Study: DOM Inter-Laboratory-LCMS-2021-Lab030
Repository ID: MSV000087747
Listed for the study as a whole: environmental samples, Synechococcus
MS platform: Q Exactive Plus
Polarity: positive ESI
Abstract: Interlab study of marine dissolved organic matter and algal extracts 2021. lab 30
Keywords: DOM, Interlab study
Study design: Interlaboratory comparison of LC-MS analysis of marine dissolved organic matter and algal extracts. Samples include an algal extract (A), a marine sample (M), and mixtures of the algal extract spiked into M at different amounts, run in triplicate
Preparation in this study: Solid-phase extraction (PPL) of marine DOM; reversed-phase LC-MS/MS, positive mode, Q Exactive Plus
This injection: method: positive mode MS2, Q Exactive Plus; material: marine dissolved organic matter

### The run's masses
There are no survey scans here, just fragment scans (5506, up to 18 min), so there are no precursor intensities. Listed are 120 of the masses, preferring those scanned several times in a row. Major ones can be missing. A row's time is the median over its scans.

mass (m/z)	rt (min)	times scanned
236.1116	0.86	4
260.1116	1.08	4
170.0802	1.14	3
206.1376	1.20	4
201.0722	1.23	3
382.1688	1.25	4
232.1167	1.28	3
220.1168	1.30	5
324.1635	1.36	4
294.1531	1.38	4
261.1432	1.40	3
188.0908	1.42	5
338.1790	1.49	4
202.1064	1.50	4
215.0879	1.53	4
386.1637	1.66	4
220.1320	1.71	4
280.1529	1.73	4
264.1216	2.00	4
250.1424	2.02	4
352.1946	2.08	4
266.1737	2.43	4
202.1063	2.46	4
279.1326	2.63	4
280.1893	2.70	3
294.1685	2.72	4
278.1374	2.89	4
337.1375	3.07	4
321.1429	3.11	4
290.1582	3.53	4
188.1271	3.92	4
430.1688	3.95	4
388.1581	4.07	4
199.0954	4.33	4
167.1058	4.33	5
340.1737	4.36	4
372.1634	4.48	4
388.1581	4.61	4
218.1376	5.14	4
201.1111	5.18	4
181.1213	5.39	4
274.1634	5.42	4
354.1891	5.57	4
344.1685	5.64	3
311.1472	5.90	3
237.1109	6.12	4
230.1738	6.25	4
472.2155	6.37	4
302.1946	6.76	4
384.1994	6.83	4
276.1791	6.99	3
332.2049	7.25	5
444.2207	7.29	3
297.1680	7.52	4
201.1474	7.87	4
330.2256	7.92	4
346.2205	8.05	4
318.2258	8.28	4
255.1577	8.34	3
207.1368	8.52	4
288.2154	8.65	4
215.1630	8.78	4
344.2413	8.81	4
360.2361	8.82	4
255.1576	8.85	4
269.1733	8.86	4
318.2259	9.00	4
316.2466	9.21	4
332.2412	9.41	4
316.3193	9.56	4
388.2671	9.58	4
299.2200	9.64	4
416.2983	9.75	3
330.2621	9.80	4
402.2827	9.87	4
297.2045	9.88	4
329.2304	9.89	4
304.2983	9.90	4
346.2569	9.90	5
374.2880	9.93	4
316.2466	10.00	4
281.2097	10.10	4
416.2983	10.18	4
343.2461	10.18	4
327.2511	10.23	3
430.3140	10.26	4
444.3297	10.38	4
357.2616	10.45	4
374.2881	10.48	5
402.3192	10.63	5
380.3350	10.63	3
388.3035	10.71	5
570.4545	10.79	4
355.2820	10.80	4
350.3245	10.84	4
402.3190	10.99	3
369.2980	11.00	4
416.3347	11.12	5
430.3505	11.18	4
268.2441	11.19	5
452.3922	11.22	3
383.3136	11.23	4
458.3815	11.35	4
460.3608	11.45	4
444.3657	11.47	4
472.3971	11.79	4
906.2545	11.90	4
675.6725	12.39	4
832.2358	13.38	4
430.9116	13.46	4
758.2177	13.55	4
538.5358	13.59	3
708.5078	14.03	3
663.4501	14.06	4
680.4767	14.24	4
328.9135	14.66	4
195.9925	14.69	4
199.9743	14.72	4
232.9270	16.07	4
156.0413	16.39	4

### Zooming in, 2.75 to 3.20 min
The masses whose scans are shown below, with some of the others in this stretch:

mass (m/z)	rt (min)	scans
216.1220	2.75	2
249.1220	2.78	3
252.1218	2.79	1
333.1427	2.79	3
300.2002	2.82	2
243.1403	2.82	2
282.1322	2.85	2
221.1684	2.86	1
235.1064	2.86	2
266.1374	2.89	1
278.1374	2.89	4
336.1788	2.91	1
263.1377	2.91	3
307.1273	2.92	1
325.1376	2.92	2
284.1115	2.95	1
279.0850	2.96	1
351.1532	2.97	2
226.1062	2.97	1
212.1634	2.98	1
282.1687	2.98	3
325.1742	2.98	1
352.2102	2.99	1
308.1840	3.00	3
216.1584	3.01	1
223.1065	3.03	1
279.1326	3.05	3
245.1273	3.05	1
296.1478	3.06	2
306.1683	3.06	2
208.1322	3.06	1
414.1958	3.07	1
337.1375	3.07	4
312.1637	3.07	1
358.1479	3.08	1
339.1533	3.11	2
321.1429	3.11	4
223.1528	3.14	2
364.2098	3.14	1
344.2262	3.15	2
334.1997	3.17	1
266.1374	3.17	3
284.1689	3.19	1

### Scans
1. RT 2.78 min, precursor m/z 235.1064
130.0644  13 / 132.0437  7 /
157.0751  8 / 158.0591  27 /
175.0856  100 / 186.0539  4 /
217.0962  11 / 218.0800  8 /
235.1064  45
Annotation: Ion C12H15N2O3+, likely [M+H]+ of C12H14N2O3; structure open.
Peak assignments:
- 235.1064 C12H15N2O3+ (precursor)
- 218.0800 C12H12NO3+ loss of NH3
- 217.0962 C12H13N2O2+ loss of H2O
- 175.0856 C10H11N2O+ loss of C2H4O2
- 158.0591 C10H8NO+ loss of C2H7NO2
- 157.0751 C10H9N2+ loss of C2H6O3
- 132.0437 C8H6NO+
- 130.0644 C9H8N+
Candidates for C12H14N2O3 [M+H]+, with the chance of each:
- COC(=O)C(N)CC1C(=O)Nc2ccccc21 (in silico) (15%)
- COC(=O)CC1c2ccccc2NC(=O)C1N (5%)
- COC(=O)C1CC2c3ccccc3NOC2N1 (5%)
- COC(=O)C1CC2(O)c3ccccc3NC2N1 (5%)
- something else (70%)

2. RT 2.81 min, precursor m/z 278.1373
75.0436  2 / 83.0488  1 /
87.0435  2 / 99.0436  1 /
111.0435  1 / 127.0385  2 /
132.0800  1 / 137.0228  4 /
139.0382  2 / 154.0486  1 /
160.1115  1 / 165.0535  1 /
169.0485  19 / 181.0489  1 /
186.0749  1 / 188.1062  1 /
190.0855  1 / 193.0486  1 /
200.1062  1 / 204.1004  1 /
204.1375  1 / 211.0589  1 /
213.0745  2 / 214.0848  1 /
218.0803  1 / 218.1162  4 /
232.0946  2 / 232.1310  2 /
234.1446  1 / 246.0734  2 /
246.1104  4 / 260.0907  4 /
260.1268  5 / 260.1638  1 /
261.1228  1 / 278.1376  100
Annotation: The ion is C15H20NO4+.
Peak assignments:
- 278.1376 C15H20NO4+ (precursor)
- 260.1268 C15H18NO3+ loss of H2O
- 246.1104 C14H16NO3+ loss of CH4O
- 232.1310 C14H18NO2+ loss of CH2O2
- 232.0946 C13H14NO3+ loss of C2H6O
- 218.1162 C13H16NO2+ loss of C2H4O2
- 218.0803 C12H12NO3+ loss of C3H8O
- 214.0848 C13H12NO2+
- 204.1375 C13H18NO+ loss of C2H2O3
- 204.1004 C12H14NO2+ loss of C3H6O2
- 200.1062 C13H14NO+ loss of C2H6O3
- 193.0486 C10H9O4+ loss of C5H11N
- 190.0855 C11H12NO2+ loss of C4H8O2
- 188.1062 C12H14NO+ loss of C3H6O3
- 186.0749 C8H12NO4+ loss of C7H8
- 181.0489 C9H9O4+ loss of C6H11N
- 169.0485 C8H9O4+
- 165.0535 C9H9O3+
- 160.1115 C11H14N+
- 154.0486 C7H8NO3+
- 139.0382 C7H7O3+
- 137.0228 C7H5O3+
- 132.0800 C9H10N+
- 127.0385 C6H7O3+
- 111.0435 C6H7O2+
- 99.0436 C5H7O2+
- 87.0435 C4H7O2+
- 83.0488 C5H7O+
- 75.0436 C3H7O2+

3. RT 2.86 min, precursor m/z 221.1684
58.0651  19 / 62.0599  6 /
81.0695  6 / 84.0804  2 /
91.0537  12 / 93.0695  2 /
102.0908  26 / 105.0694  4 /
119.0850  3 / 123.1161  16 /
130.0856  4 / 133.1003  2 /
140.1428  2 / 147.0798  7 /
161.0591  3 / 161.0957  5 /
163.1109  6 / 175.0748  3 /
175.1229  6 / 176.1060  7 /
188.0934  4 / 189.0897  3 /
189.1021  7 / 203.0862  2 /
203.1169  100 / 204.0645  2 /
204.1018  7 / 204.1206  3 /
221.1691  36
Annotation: Low-mass fragments fit 102.0908 C5H12NO+, 62.0599 C2H8NO+, 58.0651 C3H8N+. No formula scored well. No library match.

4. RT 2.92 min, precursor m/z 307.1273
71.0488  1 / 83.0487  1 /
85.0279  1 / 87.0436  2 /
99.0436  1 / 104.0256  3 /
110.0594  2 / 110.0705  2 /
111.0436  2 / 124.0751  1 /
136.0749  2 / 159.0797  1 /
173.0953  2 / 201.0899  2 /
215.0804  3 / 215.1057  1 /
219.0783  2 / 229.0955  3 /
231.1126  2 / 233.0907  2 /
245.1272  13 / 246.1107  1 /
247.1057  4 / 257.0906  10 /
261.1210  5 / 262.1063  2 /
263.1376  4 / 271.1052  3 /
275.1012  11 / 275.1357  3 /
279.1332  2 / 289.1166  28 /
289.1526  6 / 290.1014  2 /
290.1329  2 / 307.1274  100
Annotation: The ion is C15H19N2O5+. May be an in-source fragment.
Peak assignments:
- 307.1274 C15H19N2O5+ (precursor)
- 290.1014 C15H16NO5+ loss of NH3
- 289.1166 C15H17N2O4+ loss of H2O
- 279.1332 C14H19N2O4+ loss of CO
- 275.1012 C14H15N2O4+ loss of CH4O
- 263.1376 C14H19N2O3+ loss of CO2
- 262.1063 C14H16NO4+ loss of CH3NO
- 261.1210 C14H17N2O3+ loss of CH2O2
- 257.0906 C14H13N2O3+
- 247.1057 C13H15N2O3+ loss of C2H4O2
- 246.1107 C14H16NO3+ loss of CH3NO2
- 245.1272 C14H17N2O2+ loss of CH2O3
- 233.0907 C12H13N2O3+ loss of C3H6O2
- 229.0955 C13H13N2O2+ loss of C2H6O3
- 215.1057 C14H15O2+ loss of CH4N2O3
- 215.0804 C12H11N2O2+ loss of C3H8O3
- 201.0899 C13H13O2+
- 173.0953 C12H13O+
- 159.0797 C11H11O+
- 136.0749 C8H10NO+
- 124.0751 C7H10NO+
- 111.0436 C6H7O2+
- 110.0594 C6H8NO+
- 104.0256 C7H4O+•
- 99.0436 C5H7O2+
- 87.0436 C4H7O2+
- 85.0279 C4H5O2+
- 83.0487 C5H7O+
- 71.0488 C4H7O+

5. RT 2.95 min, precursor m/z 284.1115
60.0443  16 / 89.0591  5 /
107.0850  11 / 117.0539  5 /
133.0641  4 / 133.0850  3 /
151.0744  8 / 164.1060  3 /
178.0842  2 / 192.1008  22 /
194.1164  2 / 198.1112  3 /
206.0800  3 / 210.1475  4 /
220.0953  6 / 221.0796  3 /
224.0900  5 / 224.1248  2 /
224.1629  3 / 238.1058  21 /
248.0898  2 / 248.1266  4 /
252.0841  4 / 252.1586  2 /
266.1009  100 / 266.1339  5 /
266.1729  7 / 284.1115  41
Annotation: Ion C13H18NO6+, likely [M+H]+ of C13H17NO6; structure open.
Peak assignments:
- 284.1115 C13H18NO6+ (precursor)
- 266.1009 C13H16NO5+ loss of H2O
- 238.1058 C12H16NO4+ loss of CH2O2
- 224.0900 C11H14NO4+ loss of C2H4O2
- 220.0953 C12H14NO3+ loss of CH2O2 + H2O
- 192.1008 C11H14NO2+ loss of C2H4O4
- 151.0744 C9H11O2+
- 117.0539 C5H9O3+
- 107.0850 C8H11+
- 89.0591 C4H9O2+
- 60.0443 C2H6NO+

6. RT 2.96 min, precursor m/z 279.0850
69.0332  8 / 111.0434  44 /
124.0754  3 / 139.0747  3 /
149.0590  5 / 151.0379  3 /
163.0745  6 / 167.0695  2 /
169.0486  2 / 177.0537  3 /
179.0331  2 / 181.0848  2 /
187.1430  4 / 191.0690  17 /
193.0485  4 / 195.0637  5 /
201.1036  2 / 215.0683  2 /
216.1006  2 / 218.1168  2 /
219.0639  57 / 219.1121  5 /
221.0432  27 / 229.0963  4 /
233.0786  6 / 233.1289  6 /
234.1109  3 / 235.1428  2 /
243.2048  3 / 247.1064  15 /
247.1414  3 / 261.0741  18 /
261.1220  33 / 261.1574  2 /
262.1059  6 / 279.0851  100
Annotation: The ion is C14H15O6+.
Peak assignments:
- 279.0851 C14H15O6+ (precursor)
- 261.0741 C14H13O5+ loss of H2O
- 233.0786 C13H13O4+ loss of CH2O2
- 221.0432 C11H9O5+ loss of C3H6O
- 219.0639 C12H11O4+ loss of C2H4O2
- 215.0683 C13H11O3+ loss of CH2O2 + H2O
- 195.0637 C10H11O4+ loss of C4H4O2
- 193.0485 C10H9O4+ loss of C4H6O2
- 191.0690 C11H11O3+ loss of C3H4O3
- 181.0848 C10H13O3+ loss of C4H2O3
- 179.0331 C9H7O4+
- 177.0537 C10H9O3+
- 163.0745 C10H11O2+
- 151.0379 C8H7O3+
- 149.0590 C9H9O2+
- 139.0747 C8H11O2+
- 111.0434 C6H7O2+
- 69.0332 C4H5O+

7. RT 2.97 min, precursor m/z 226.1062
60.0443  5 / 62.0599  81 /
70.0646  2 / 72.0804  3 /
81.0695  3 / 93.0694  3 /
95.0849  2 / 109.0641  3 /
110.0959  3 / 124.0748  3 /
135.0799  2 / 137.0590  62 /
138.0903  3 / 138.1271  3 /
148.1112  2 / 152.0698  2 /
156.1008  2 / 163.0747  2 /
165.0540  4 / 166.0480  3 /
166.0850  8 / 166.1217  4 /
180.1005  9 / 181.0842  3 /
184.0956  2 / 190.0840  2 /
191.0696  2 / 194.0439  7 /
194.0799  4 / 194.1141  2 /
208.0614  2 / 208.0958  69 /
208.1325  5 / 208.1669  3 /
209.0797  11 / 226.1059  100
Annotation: Ion C11H16NO4+, likely [M+H]+ of C11H15NO4; structure open.
Peak assignments:
- 226.1059 C11H16NO4+ (precursor)
- 209.0797 C11H13O4+ loss of NH3
- 208.0958 C11H14NO3+ loss of H2O
- 194.0799 C10H12NO3+ loss of CH4O
- 180.1005 C10H14NO2+ loss of CH2O2
- 166.0850 C9H12NO2+ loss of C2H4O2
- 165.0540 C9H9O3+ loss of C2H7NO
- 138.1271 C9H16N+ loss of C2O4
- 137.0590 C8H9O2+ loss of C3H7NO2
- 62.0599 C2H8NO+
- 60.0443 C2H6NO+

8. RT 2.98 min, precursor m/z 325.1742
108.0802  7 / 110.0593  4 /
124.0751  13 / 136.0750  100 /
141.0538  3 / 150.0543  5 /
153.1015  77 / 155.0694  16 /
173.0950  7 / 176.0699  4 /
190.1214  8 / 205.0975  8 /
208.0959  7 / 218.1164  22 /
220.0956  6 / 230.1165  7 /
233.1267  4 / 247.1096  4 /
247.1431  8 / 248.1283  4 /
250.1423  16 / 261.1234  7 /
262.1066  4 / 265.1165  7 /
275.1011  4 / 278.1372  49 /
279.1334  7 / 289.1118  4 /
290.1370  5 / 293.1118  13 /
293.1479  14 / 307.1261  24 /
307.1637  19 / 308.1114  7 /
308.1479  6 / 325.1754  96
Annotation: The ion is C16H25N2O5+.
Peak assignments:
- 325.1754 C16H25N2O5+ (precursor)
- 308.1479 C16H22NO5+ loss of NH3
- 307.1637 C16H23N2O4+ loss of H2O
- 293.1479 C15H21N2O4+ loss of CH4O
- 290.1370 C16H20NO4+ loss of H2O + NH3
- 279.1334 C14H19N2O4+ loss of C2H6O
- 278.1372 C15H20NO4+ loss of CH5NO
- 265.1165 C13H17N2O4+ loss of C3H8O
- 262.1066 C14H16NO4+
- 250.1423 C14H20NO3+ loss of C2H5NO2
- 247.1431 C14H19N2O2+ loss of C2H6O3
- 230.1165 C14H16NO2+
- 220.0956 C12H14NO3+
- 218.1164 C13H16NO2+
- 208.0959 C11H14NO3+
- 190.1214 C12H16NO+
- 176.0699 C10H10NO2+
- 173.0950 C12H13O+
- 155.0694 C8H11O3+
- 153.1015 C8H13N2O+
- 150.0543 C8H8NO2+
- 136.0750 C8H10NO+
- 124.0751 C7H10NO+
- 108.0802 C7H10N+

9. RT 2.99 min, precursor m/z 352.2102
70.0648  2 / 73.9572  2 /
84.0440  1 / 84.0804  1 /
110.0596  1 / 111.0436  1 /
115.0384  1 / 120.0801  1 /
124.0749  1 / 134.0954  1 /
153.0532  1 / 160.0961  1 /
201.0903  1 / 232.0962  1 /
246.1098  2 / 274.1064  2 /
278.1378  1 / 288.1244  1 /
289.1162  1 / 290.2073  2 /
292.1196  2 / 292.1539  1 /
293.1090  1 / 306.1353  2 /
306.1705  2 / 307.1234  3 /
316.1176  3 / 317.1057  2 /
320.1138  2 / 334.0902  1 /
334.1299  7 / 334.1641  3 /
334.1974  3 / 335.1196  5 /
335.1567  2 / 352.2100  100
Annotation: Low-mass fragments fit 160.0961 C7H14NO3+, 134.0954 C9H12N+, 124.0749 C7H10NO+, 120.0801 C8H10N+, 115.0384 C5H7O3+, 111.0436 C6H7O2+, 110.0596 C6H8NO+, 84.0804 C5H10N+, 84.0440 C4H6NO+, 70.0648 C4H8N+. Often a marker: 120.0801 (phenylalanine immonium), 84.0804 (lysine or pipecolate immonium), 84.0440 (glutamate or glutamine fragment); isomers are possible. No formula scored well. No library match.

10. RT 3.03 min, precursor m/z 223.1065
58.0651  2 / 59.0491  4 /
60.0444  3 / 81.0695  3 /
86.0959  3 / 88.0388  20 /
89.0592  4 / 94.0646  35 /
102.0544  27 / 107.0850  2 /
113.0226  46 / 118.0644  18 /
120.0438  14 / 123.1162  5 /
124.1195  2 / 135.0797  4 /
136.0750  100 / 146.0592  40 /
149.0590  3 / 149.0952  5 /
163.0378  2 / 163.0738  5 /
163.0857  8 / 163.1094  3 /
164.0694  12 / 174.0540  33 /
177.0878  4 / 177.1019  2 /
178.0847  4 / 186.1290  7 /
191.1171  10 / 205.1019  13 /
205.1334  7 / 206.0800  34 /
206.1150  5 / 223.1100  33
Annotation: Ion C11H15N2O3+, likely [M+H]+ of C11H14N2O3; structure open.
Peak assignments:
- 206.0800 C11H12NO3+ loss of NH3
- 178.0847 C10H12NO2+ loss of CH3NO
- 174.0540 C10H8NO2+
- 164.0694 C9H10NO2+ loss of C2H5NO
- 163.0857 C9H11N2O+ loss of C2H4O2
- 163.0738 C10H11O2+ loss of CH4N2O
- 149.0952 C10H13O+ loss of CH2N2O2
- 146.0592 C9H8NO+ loss of C2H7NO2
- 136.0750 C8H10NO+ loss of C3H5NO2
- 135.0797 C9H11O+ loss of C2H4N2O2
- 123.1162 C9H15+ loss of C2N2O3
- 120.0438 C7H6NO+
- 118.0644 C8H8N+
- 113.0226 C5H5O3+
- 102.0544 C4H8NO2+
- 94.0646 C6H8N+
- 88.0388 C3H6NO2+
Candidates for C11H14N2O3 [M+H]+, with the chance of each:
- methyl 2-amino-4-(2-aminophenyl)-4-oxobutanoate, COC(=O)C(N)CC(=O)c1ccccc1N (in silico) (22%)
- something else (78%)

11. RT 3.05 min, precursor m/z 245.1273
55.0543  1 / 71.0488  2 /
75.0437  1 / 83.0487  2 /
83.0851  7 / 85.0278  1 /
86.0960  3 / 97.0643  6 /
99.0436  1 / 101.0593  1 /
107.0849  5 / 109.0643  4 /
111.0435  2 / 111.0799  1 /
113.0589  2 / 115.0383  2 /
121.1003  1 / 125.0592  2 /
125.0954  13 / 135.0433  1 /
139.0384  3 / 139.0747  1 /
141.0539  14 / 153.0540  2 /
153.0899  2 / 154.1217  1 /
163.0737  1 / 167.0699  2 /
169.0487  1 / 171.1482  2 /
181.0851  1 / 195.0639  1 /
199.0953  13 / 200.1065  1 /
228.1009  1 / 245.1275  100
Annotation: The ion is C14H17N2O2+. Another ion of the same compound would help confirm this.
Peak assignments:
- 245.1275 C14H17N2O2+ (precursor)
- 228.1009 C14H14NO2+ loss of NH3
- 200.1065 C13H14NO+ loss of CH3NO
- 163.0737 C10H11O2+ loss of C4H6N2
- 153.0899 C9H13O2+ loss of C5H4N2
- 139.0747 C8H11O2+
- 135.0433 C8H7O2+
- 125.0954 C8H13O+
- 125.0592 C7H9O2+
- 121.1003 C9H13+
- 113.0589 C6H9O2+
- 111.0799 C7H11O+
- 111.0435 C6H7O2+
- 109.0643 C7H9O+
- 107.0849 C8H11+
- 101.0593 C5H9O2+
- 99.0436 C5H7O2+
- 97.0643 C6H9O+
- 86.0960 C5H12N+
- 85.0278 C4H5O2+
- 83.0851 C6H11+
- 83.0487 C5H7O+
- 75.0437 C3H7O2+
- 71.0488 C4H7O+
- 55.0543 C4H7+

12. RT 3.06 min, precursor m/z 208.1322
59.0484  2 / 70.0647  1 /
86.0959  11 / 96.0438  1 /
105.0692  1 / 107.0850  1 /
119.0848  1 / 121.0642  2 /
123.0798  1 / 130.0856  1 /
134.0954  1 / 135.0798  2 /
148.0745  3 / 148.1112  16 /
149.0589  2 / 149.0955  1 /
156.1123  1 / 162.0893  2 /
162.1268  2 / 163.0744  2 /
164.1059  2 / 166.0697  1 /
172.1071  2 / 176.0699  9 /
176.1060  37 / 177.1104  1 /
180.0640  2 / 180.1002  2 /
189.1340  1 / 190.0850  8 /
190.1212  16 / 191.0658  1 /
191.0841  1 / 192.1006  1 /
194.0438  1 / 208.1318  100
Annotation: The ion is C12H18NO2+.
Peak assignments:
- 208.1318 C12H18NO2+ (precursor)
- 190.1212 C12H16NO+ loss of H2O
- 180.1002 C10H14NO2+ loss of C2H4
- 176.1060 C11H14NO+ loss of CH4O
- 164.1059 C10H14NO+ loss of C2H4O
- 163.0744 C10H11O2+ loss of C2H7N
- 162.1268 C11H16N+ loss of CH2O2
- 149.0589 C9H9O2+ loss of C3H9N
- 148.1112 C10H14N+ loss of C2H4O2
- 148.0745 C9H10NO+ loss of C3H8O
- 135.0798 C9H11O+ loss of C3H7NO
- 121.0642 C8H9O+ loss of C4H9NO
- 86.0959 C5H12N+
- 59.0484 C3H7O+

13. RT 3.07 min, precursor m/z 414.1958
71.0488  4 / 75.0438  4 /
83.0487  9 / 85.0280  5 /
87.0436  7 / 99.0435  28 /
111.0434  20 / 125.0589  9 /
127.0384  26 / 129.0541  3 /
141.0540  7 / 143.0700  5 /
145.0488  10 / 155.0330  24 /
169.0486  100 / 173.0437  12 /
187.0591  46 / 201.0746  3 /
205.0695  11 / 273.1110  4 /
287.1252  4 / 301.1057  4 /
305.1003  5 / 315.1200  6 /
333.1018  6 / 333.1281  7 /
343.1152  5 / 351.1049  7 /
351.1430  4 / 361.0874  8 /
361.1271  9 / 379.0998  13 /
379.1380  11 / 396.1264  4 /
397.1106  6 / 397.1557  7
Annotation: Ion C16H32NO11+, likely [M+NH4]+ of C16H28O11; structure open. Class: Organooxygen compounds.
Peak assignments:
- 205.0695 C8H13O6+
- 187.0591 C8H11O5+
- 173.0437 C7H9O5+
- 169.0486 C8H9O4+
- 155.0330 C7H7O4+
- 145.0488 C6H9O4+
- 143.0700 C7H11O3+
- 141.0540 C7H9O3+
- 127.0384 C6H7O3+
- 125.0589 C7H9O2+
- 111.0434 C6H7O2+
- 99.0435 C5H7O2+
- 87.0436 C4H7O2+
- 85.0280 C4H5O2+
- 83.0487 C5H7O+

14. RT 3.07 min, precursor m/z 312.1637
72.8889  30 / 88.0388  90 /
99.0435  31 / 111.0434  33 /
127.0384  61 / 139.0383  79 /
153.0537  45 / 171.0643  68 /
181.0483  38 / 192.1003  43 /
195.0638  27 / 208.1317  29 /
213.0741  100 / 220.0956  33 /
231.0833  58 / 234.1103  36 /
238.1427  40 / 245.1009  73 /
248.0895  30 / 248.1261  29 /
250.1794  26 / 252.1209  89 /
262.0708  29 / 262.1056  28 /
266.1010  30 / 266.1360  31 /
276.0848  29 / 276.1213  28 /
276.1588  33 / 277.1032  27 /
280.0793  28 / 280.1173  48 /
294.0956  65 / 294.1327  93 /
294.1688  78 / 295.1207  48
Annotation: Tentative composition C12H26NO8+. The call may need more than this one scan.

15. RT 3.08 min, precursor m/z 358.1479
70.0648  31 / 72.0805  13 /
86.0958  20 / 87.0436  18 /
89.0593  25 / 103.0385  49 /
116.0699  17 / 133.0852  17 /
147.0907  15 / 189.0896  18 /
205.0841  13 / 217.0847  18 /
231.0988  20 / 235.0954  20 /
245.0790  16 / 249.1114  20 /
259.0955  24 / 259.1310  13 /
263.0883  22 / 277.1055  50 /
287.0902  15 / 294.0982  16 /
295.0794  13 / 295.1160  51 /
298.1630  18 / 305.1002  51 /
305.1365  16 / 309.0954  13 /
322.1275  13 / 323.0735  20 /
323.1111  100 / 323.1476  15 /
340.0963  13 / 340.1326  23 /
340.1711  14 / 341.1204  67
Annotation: The ion is C16H24NO8+.
Peak assignments:
- 341.1204 C16H21O8+ loss of NH3
- 323.1111 C16H19O7+ loss of H2O + NH3
- 322.1275 C16H20NO6+ loss of 2 H2O
- 309.0954 C15H17O7+
- 305.1002 C16H17O6+ loss of 2 H2O + NH3
- 295.1160 C15H19O6+ loss of CH5NO2
- 295.0794 C14H15O7+
- 287.0902 C16H15O5+
- 277.1055 C15H17O5+
- 259.0955 C15H15O4+
- 249.1114 C14H17O4+
- 245.0790 C14H13O4+
- 235.0954 C13H15O4+
- 217.0847 C13H13O3+
- 205.0841 C12H13O3+
- 189.0896 C12H13O2+
- 133.0852 C6H13O3+
- 103.0385 C4H7O3+
- 89.0593 C4H9O2+
- 87.0436 C4H7O2+

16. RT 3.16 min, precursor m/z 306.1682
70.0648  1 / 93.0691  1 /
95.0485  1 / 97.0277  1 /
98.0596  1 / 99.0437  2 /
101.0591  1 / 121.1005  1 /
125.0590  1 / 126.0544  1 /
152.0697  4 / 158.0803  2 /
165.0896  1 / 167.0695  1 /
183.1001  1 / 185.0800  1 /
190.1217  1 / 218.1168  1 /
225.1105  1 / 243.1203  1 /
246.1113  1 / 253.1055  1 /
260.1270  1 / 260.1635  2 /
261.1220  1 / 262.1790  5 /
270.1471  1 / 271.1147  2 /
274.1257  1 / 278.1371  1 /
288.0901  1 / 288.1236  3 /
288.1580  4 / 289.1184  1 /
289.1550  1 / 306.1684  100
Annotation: The ion is C17H24NO4+.
Peak assignments:
- 306.1684 C17H24NO4+ (precursor)
- 288.1580 C17H22NO3+ loss of H2O
- 278.1371 C15H20NO4+ loss of C2H4
- 270.1471 C17H20NO2+ loss of 2 H2O
- 262.1790 C16H24NO2+ loss of CO2
- 260.1635 C16H22NO2+ loss of CH2O2
- 260.1270 C15H18NO3+ loss of C2H6O
- 246.1113 C14H16NO3+ loss of C3H8O
- 225.1105 C12H17O4+ loss of C5H7N
- 218.1168 C13H16NO2+ loss of C4H8O2
- 190.1217 C12H16NO+
- 185.0800 C9H13O4+
- 183.1001 C10H15O3+
- 167.0695 C9H11O3+
- 165.0896 C10H13O2+
- 158.0803 C7H12NO3+
- 152.0697 C8H10NO2+
- 126.0544 C6H8NO2+
- 125.0590 C7H9O2+
- 121.1005 C9H13+
- 101.0591 C5H9O2+
- 99.0437 C5H7O2+
- 98.0596 C5H8NO+
- 97.0277 C5H5O2+
- 95.0485 C6H7O+
- 93.0691 C7H9+
- 70.0648 C4H8N+
Candidates, with the chance of each:
- CC1=CC(C2CCC3C4C(CCCN23)OC(=O)C4C)OC1=O as [M+H]+ (8%)
- stemoninoamide, CCC1C2C(CCCN3C(=O)CCC23)OC12C=C(C)C(=O)O2 as [M+H]+ (7%)
- CCC1C2C(CCCN3C(=O)CCC23)OC12OC(=O)C(C)C2O as [M+H-H2O]+ (5%)
- CCC1C2OC(=O)C(C)C2C2=CC(=O)N3CCCCC1C23O as [M+H]+ (4%)
- something else (76%)

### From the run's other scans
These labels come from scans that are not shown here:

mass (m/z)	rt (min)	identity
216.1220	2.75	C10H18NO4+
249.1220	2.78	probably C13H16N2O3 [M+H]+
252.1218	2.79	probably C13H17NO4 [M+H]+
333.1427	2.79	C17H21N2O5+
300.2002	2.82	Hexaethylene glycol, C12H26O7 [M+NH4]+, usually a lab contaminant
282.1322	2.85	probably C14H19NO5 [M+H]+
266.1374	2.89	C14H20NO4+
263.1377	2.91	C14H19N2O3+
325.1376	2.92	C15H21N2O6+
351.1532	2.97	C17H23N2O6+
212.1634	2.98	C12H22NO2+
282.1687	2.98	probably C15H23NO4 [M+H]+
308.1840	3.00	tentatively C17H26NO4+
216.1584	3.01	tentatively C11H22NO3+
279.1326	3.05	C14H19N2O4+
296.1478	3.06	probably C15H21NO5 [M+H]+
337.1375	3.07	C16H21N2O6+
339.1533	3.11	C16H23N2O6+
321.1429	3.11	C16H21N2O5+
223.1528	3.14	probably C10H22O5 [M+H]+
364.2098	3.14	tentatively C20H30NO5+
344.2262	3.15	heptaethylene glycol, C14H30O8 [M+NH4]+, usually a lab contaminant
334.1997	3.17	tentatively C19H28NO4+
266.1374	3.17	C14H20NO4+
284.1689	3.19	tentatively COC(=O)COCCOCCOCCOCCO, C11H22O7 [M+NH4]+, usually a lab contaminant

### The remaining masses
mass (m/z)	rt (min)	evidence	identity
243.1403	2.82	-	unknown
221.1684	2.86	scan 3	unknown
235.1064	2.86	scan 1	probably C12H14N2O3 [M+H]+
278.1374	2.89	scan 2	C15H20NO4+
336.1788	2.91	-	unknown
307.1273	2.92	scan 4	C15H19N2O5+
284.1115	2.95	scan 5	probably C13H17NO6 [M+H]+
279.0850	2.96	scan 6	C14H15O6+
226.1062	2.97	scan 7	probably C11H15NO4 [M+H]+
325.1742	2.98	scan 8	C16H25N2O5+
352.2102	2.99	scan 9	unknown
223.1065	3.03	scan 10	probably C11H14N2O3 [M+H]+
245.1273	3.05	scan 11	probably C14H17N2O2+
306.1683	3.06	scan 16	C17H24NO4+
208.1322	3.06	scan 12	C12H18NO2+
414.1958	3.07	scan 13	probably C16H28O11 [M+NH4]+
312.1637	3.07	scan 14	tentatively C12H26NO8+
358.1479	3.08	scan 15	C16H24NO8+